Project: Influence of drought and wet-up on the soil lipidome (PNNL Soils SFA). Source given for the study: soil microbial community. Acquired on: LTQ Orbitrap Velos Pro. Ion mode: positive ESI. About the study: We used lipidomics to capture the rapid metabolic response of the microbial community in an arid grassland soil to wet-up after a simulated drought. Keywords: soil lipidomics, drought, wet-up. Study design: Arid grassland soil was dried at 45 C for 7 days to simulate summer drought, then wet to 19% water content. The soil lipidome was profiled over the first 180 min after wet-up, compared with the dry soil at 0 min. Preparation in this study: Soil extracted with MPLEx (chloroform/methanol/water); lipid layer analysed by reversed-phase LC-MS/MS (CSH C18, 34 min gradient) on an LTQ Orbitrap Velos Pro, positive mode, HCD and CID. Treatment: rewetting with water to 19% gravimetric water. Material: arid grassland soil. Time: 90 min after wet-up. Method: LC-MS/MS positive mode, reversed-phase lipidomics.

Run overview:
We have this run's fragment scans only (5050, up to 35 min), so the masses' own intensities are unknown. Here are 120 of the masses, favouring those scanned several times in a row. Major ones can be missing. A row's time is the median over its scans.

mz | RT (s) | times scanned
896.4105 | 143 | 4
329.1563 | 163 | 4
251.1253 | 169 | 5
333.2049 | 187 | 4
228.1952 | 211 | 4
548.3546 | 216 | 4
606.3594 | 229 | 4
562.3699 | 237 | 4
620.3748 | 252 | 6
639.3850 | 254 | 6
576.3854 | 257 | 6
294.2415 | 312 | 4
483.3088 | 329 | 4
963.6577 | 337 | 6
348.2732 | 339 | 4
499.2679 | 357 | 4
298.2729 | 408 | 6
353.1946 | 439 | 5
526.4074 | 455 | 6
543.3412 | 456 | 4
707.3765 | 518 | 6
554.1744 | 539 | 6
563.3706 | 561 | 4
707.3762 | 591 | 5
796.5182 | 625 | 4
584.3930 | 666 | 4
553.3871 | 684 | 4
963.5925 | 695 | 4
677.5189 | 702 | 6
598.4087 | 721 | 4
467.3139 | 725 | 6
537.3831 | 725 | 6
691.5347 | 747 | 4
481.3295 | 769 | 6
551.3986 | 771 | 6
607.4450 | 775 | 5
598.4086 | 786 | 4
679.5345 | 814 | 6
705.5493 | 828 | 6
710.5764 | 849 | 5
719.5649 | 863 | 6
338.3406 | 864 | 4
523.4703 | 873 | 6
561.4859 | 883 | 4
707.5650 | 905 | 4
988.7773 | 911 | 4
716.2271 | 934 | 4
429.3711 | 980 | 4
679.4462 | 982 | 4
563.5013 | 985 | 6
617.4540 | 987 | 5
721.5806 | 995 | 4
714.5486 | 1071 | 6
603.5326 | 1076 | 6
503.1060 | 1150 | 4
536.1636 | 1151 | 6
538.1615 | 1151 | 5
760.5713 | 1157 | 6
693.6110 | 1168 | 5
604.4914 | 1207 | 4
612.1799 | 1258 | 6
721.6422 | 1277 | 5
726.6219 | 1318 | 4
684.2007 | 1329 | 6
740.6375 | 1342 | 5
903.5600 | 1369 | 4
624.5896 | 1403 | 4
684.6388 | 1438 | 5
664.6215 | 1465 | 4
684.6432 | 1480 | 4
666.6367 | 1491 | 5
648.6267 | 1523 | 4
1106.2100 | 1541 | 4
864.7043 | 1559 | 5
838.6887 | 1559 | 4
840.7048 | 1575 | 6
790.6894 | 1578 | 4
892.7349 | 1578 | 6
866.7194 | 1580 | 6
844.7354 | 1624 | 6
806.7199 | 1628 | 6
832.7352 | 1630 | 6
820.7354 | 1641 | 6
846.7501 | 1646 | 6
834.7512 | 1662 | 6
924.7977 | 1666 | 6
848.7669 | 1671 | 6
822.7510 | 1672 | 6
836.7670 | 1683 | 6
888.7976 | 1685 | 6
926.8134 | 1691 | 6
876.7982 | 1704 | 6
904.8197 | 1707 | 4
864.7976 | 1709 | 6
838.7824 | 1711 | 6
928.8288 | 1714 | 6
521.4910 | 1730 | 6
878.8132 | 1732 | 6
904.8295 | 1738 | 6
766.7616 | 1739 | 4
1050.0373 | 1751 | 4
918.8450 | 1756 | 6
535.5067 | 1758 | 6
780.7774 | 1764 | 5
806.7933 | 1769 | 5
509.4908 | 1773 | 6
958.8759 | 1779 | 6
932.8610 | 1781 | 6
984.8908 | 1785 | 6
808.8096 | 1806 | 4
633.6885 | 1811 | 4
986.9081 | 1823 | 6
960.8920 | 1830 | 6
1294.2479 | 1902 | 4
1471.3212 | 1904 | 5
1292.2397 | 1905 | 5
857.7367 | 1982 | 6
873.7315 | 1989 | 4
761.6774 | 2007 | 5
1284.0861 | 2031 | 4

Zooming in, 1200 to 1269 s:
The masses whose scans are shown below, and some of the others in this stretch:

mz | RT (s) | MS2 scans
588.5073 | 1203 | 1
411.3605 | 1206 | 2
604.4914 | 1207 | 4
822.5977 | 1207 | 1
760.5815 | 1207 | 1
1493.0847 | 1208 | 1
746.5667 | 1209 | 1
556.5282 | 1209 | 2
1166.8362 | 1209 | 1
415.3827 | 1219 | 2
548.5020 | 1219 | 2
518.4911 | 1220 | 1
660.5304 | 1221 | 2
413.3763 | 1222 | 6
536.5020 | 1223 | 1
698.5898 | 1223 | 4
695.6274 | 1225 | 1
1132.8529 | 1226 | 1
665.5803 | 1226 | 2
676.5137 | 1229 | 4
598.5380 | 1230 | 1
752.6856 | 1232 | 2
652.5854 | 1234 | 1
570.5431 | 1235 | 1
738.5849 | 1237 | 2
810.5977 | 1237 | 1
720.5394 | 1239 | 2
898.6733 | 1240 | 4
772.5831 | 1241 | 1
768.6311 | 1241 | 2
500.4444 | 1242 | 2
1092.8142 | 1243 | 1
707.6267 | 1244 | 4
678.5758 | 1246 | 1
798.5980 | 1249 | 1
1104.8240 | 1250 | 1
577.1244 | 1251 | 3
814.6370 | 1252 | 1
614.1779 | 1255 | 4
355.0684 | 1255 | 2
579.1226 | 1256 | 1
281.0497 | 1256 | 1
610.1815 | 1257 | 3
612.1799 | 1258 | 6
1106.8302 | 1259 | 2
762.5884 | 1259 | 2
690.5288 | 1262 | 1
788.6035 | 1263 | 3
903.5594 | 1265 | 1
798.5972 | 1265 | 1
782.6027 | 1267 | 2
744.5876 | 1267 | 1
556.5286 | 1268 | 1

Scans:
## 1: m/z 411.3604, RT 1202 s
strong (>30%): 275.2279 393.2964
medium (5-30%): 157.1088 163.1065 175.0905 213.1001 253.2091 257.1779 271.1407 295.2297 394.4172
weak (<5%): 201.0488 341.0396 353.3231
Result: Best ion formula, uncertain: C29H47O+. A better scan would help confirm this.

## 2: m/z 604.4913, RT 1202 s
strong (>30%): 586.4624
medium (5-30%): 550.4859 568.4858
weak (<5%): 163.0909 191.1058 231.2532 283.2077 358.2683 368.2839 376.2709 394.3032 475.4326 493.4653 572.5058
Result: Ion formula C37H66NO5+; adduct and structure open. A better scan would help confirm this.

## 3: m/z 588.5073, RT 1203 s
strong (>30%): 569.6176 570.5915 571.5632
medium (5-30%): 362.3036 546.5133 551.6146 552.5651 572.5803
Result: Reads as inorganic or metal-containing ion. A better scan would help confirm this. Confidence 0.78.

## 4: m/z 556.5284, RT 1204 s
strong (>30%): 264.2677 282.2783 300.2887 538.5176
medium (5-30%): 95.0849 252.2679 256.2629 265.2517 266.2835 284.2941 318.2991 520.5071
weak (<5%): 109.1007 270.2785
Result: Likely the lipid Cer 34:0;O3 (C34H69NO4, [M+H]+). Confidence 0.79.
Peak assignments:
- m/z 95.0849 C7H11+
- m/z 109.1007 C8H13+
- m/z 252.2679 C17H34N+
- m/z 256.2629 C16H34NO+
- m/z 264.2677 C18H34N+
- m/z 265.2517 C18H33O+
- m/z 266.2835 C18H36N+
- m/z 282.2783 C18H36NO+
- m/z 284.2941 C18H38NO+
- m/z 300.2887 C18H38NO2+
- m/z 318.2991 C18H40NO3+
- m/z 520.5071 C34H66NO2+ loss of 2 H2O
- m/z 538.5176 C34H68NO3+ loss of H2O

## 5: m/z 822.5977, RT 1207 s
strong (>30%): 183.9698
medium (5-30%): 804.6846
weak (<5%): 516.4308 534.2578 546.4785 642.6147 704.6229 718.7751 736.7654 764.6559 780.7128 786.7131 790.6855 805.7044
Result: Best ion formula, uncertain: C47H85NO8P+. A better scan would help confirm this. Some main peaks are unassigned, so the spectrum may be mixed.

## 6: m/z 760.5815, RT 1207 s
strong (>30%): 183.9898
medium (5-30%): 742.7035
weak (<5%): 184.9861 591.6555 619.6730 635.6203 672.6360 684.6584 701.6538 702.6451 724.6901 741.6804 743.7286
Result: Best ion formula, uncertain: C42H83NO8P+. A better scan would help confirm this. Some main peaks are unassigned, so the spectrum may be mixed.

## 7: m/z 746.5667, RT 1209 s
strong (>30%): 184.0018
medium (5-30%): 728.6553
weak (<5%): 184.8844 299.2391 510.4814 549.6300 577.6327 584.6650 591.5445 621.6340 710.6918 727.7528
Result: Best ion formula, uncertain: C41H81NO8P+.

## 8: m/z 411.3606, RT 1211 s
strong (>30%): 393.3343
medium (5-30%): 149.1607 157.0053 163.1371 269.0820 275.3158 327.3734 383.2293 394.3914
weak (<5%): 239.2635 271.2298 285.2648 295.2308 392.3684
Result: Best ion formula, uncertain: C29H47O+. A better scan would help confirm this.

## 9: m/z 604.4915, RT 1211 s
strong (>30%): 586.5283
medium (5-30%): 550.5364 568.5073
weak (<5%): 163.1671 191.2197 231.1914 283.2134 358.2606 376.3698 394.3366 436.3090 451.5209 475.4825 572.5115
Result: Ion formula C37H66NO5+; adduct and structure open. A better scan would help confirm this. Some main peaks are unassigned, so the spectrum may be mixed.

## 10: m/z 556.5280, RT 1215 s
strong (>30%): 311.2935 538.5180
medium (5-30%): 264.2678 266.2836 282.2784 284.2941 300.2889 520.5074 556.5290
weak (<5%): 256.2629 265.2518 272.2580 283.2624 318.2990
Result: C34H70NO4+; most likely C34H69NO4 as [M+H]+. No structure assigned. Confidence 0.75. Likely class: Sphingolipids.
Peak assignments:
- m/z 264.2678 C18H34N+
- m/z 266.2836 C18H36N+
- m/z 272.2580 C16H34NO2+
- m/z 282.2784 C18H36NO+
- m/z 284.2941 C18H38NO+
- m/z 300.2889 C18H38NO2+
- m/z 311.2935 C20H39O2+
- m/z 520.5074 C34H66NO2+ loss of 2 H2O
- m/z 538.5180 C34H68NO3+ loss of H2O
- m/z 556.5290 C34H70NO4+ (precursor)

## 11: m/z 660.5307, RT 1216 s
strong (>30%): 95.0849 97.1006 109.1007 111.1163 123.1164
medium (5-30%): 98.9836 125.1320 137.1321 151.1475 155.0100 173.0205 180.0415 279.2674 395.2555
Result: Best ion formula, uncertain: C37H75NO6P+. Confidence 0.87. Likely class: Glycerophospholipids.
Peak assignments:
- m/z 95.0849 C7H11+
- m/z 97.1006 C7H13+
- m/z 98.9836 H4O4P+
- m/z 109.1007 C8H13+
- m/z 111.1163 C8H15+
- m/z 123.1164 C9H15+
- m/z 125.1320 C9H17+
- m/z 137.1321 C10H17+
- m/z 151.1475 C11H19+
- m/z 155.0100 C3H8O5P+
- m/z 173.0205 C3H10O6P+
- m/z 180.0415 C5H11NO4P+
- m/z 279.2674 C19H35O+
- m/z 395.2555 C19H40O6P+

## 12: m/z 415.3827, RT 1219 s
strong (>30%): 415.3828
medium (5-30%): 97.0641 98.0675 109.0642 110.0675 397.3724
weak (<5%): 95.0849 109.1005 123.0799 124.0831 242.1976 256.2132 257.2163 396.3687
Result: Losses from the precursor: H2O to 397.3724. Small ions: 123.0799 C8H11O+, 109.1005 C8H13+, 109.0642 C7H9O+, 95.0849 C7H11+.

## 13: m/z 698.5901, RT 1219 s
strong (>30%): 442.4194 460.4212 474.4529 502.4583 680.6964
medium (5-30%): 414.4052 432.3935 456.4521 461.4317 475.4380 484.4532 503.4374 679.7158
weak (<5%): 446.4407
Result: Ion formula C41H80NO7+; adduct and structure open. A better scan would help confirm this.

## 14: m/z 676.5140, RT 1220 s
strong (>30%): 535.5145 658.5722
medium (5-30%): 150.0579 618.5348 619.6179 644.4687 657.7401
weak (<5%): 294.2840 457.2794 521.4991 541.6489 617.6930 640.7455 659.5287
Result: Reads as inorganic or metal-containing ion. A better scan would help confirm this. Confidence 0.78.

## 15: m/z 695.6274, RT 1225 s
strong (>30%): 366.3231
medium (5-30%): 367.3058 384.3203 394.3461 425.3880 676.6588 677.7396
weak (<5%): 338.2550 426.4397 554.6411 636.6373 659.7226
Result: Candidate ion formulas, none certain: C42H83N2O5+, score 0.41.

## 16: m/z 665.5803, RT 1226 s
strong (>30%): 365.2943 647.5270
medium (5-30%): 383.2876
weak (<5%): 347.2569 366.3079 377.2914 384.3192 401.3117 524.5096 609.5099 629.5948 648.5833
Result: Ion formula C40H77N2O5+; adduct and structure open. A better scan would help confirm this. Some main peaks are unassigned, so the spectrum may be mixed.

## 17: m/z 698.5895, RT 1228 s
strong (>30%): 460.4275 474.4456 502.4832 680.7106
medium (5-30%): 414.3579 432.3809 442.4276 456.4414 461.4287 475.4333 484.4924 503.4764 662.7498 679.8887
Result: Ion formula C41H80NO7+; adduct and structure open. A better scan would help confirm this.

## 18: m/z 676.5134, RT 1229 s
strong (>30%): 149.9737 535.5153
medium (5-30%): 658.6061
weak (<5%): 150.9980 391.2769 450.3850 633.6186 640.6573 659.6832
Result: Reads as inorganic or metal-containing ion. Confidence 0.65.

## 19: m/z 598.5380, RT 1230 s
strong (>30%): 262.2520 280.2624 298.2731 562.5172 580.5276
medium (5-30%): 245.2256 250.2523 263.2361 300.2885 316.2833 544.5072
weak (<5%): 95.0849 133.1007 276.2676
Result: A weak lead: Cer 36:1;O4, C36H71NO5, [M+H]+. Confidence 0.59.
Peak assignments:
- m/z 95.0849 C7H11+
- m/z 133.1007 C10H13+
- m/z 245.2256 C18H29+
- m/z 250.2523 C17H32N+
- m/z 262.2520 C18H32N+
- m/z 263.2361 C18H31O+
- m/z 276.2676 C19H34N+
- m/z 280.2624 C18H34NO+
- m/z 298.2731 C18H36NO2+
- m/z 300.2885 C18H38NO2+
- m/z 316.2833 C18H38NO3+
- m/z 544.5072 C36H66NO2+ loss of 3 H2O
- m/z 562.5172 C36H68NO3+ loss of 2 H2O
- m/z 580.5276 C36H70NO4+ loss of H2O

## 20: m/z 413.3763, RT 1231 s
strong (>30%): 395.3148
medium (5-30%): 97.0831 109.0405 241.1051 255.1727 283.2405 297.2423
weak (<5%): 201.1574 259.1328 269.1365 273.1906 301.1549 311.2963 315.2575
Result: Best ion formula, uncertain: C29H49O+. Some main peaks are unassigned, so the spectrum may be mixed.

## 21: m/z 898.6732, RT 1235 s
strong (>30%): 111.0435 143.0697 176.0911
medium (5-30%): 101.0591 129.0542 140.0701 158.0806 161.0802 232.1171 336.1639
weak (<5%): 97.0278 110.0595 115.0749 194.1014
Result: Small ions: 158.0806 C7H12NO3+, 143.0697 C7H11O3+, 140.0701 C7H10NO2+, 129.0542 C6H9O3+, 111.0435 C6H7O2+.

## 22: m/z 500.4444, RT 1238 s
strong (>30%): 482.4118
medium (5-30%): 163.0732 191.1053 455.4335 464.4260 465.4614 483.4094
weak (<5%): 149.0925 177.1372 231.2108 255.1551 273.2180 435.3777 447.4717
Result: Best ion formula, uncertain: C33H58NO2+. Confidence 0.57.
Peak assignments:
- m/z 191.1053 C12H15O2+
- m/z 231.2108 C17H27+
- m/z 482.4118 C33H54O2+•

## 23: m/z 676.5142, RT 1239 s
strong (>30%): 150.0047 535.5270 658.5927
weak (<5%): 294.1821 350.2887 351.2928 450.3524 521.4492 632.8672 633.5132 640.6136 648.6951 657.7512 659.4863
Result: Reads as inorganic or metal-containing ion. A better scan would help confirm this. Confidence 0.78.

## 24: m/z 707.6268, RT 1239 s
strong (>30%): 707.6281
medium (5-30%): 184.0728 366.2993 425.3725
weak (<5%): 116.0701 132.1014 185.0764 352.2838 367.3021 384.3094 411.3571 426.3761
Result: Candidate ion formulas, none certain: C43H83N2O5+, score 0.75. Under C43H83N2O5+: assigned product ions: 425.3725 C25H49N2O3+, 384.3094 C22H42NO4+, 366.2993 C22H40NO3+, 352.2838 C21H38NO3+, 132.1014 C6H14NO2+, 116.0701 C5H10NO2+.

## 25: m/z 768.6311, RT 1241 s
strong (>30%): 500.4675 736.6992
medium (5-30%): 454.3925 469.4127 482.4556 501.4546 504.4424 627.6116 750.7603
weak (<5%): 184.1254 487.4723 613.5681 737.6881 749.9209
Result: Best ion formula, uncertain: C45H86NO8+.
Peak assignments:
- m/z 482.4556 C30H60NO3+
- m/z 487.4723 C30H63O4+
- m/z 500.4675 C30H62NO4+

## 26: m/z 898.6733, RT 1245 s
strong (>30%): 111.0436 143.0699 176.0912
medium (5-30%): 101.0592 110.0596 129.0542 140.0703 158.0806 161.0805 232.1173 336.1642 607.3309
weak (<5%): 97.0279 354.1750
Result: Small ions: 158.0806 C7H12NO3+, 143.0699 C7H11O3+, 140.0703 C7H10NO2+, 129.0542 C6H9O3+, 111.0436 C6H7O2+, 110.0596 C6H8NO+, 101.0592 C5H9O2+.

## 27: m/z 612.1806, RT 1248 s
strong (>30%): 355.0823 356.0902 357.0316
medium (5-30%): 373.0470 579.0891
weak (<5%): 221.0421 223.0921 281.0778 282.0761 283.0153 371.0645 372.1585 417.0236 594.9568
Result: Reads as siloxane background ion. A better scan would help confirm this. Confidence 0.93.

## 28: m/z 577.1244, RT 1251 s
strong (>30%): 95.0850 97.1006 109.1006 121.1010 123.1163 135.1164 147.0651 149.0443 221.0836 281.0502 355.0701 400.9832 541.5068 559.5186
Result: Small ions: 135.1164 C10H15+, 123.1163 C9H15+, 121.1010 C9H13+, 109.1006 C8H13+, 97.1006 C7H13+, 95.0850 C7H11+.

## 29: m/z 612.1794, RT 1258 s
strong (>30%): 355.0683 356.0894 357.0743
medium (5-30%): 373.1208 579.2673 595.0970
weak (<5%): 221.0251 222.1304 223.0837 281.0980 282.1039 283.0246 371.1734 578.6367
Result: Reads as siloxane background ion. A better scan would help confirm this. Confidence 0.93.

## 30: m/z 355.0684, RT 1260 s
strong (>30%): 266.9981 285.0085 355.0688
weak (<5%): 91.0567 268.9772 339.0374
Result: Reads as siloxane background ion. Confidence 0.95.

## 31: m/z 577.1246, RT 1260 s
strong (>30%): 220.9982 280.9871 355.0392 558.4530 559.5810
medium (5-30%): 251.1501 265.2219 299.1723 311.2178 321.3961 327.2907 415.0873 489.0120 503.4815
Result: Reads as siloxane background ion. A better scan would help confirm this. Confidence 0.93.

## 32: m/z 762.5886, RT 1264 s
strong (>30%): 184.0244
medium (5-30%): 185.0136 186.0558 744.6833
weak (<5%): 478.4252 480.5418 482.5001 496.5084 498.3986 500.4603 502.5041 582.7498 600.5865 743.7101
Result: Best ion formula, uncertain: C42H83NO8P+. The selected precursor is its M+2 isotope peak.

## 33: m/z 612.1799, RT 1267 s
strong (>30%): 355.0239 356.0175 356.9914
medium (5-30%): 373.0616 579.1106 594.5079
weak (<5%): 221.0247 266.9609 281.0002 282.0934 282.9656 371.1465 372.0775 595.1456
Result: Reads as siloxane background ion. A better scan would help confirm this. Confidence 0.93.

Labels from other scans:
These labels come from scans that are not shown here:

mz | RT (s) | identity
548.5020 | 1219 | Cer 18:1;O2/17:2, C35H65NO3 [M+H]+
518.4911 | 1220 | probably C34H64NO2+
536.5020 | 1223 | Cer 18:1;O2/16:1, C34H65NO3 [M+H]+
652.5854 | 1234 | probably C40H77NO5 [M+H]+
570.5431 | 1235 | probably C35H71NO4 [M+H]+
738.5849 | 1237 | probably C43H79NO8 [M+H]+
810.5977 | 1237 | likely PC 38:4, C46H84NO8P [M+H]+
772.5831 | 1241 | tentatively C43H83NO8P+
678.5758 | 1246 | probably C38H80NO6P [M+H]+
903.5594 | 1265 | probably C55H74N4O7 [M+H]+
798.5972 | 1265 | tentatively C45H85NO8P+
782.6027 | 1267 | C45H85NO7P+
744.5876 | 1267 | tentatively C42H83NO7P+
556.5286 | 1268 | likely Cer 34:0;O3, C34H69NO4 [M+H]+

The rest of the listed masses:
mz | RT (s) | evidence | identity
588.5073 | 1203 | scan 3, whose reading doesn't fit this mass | unassigned
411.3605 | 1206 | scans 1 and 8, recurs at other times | tentatively C29H47O+ (perhaps background, or a peak's tail)
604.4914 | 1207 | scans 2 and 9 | probably C37H66NO5+
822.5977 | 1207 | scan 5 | tentatively C47H85NO8P+ (the spectrum may be mixed)
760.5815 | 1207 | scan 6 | tentatively C42H83NO8P+ (the spectrum may be mixed)
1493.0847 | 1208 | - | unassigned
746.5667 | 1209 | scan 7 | tentatively C41H81NO8P+
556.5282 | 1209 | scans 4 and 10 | likely Cer 34:0;O3, C34H69NO4 [M+H]+
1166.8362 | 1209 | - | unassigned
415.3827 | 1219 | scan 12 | unassigned
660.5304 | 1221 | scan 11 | tentatively C37H75NO6P+
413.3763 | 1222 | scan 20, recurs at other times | tentatively C29H49O+ (the spectrum may be mixed) (perhaps background, or a peak's tail)
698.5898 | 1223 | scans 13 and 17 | probably C41H80NO7+
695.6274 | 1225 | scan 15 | unassigned
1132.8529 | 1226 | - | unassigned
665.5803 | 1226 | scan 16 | probably C40H77N2O5+ (the spectrum may be mixed)
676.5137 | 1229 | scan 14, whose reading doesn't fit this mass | unassigned
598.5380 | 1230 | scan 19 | tentatively Cer 36:1;O4, C36H71NO5 [M+H]+
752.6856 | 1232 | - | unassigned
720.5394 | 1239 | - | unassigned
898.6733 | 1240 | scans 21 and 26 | unassigned
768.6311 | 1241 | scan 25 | tentatively C45H86NO8+
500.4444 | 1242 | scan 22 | tentatively C33H58NO2+
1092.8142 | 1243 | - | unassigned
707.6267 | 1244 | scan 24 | unassigned
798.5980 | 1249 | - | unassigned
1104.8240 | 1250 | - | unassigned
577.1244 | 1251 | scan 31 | probably a siloxane background ion
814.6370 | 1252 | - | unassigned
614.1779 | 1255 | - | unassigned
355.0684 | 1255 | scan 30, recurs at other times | probably a siloxane background ion (perhaps background, or a peak's tail)
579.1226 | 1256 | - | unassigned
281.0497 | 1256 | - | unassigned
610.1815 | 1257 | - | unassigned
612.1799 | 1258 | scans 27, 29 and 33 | probably a siloxane background ion
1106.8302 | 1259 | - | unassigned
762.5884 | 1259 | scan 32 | perhaps an isotope peak of C42H83NO8P+
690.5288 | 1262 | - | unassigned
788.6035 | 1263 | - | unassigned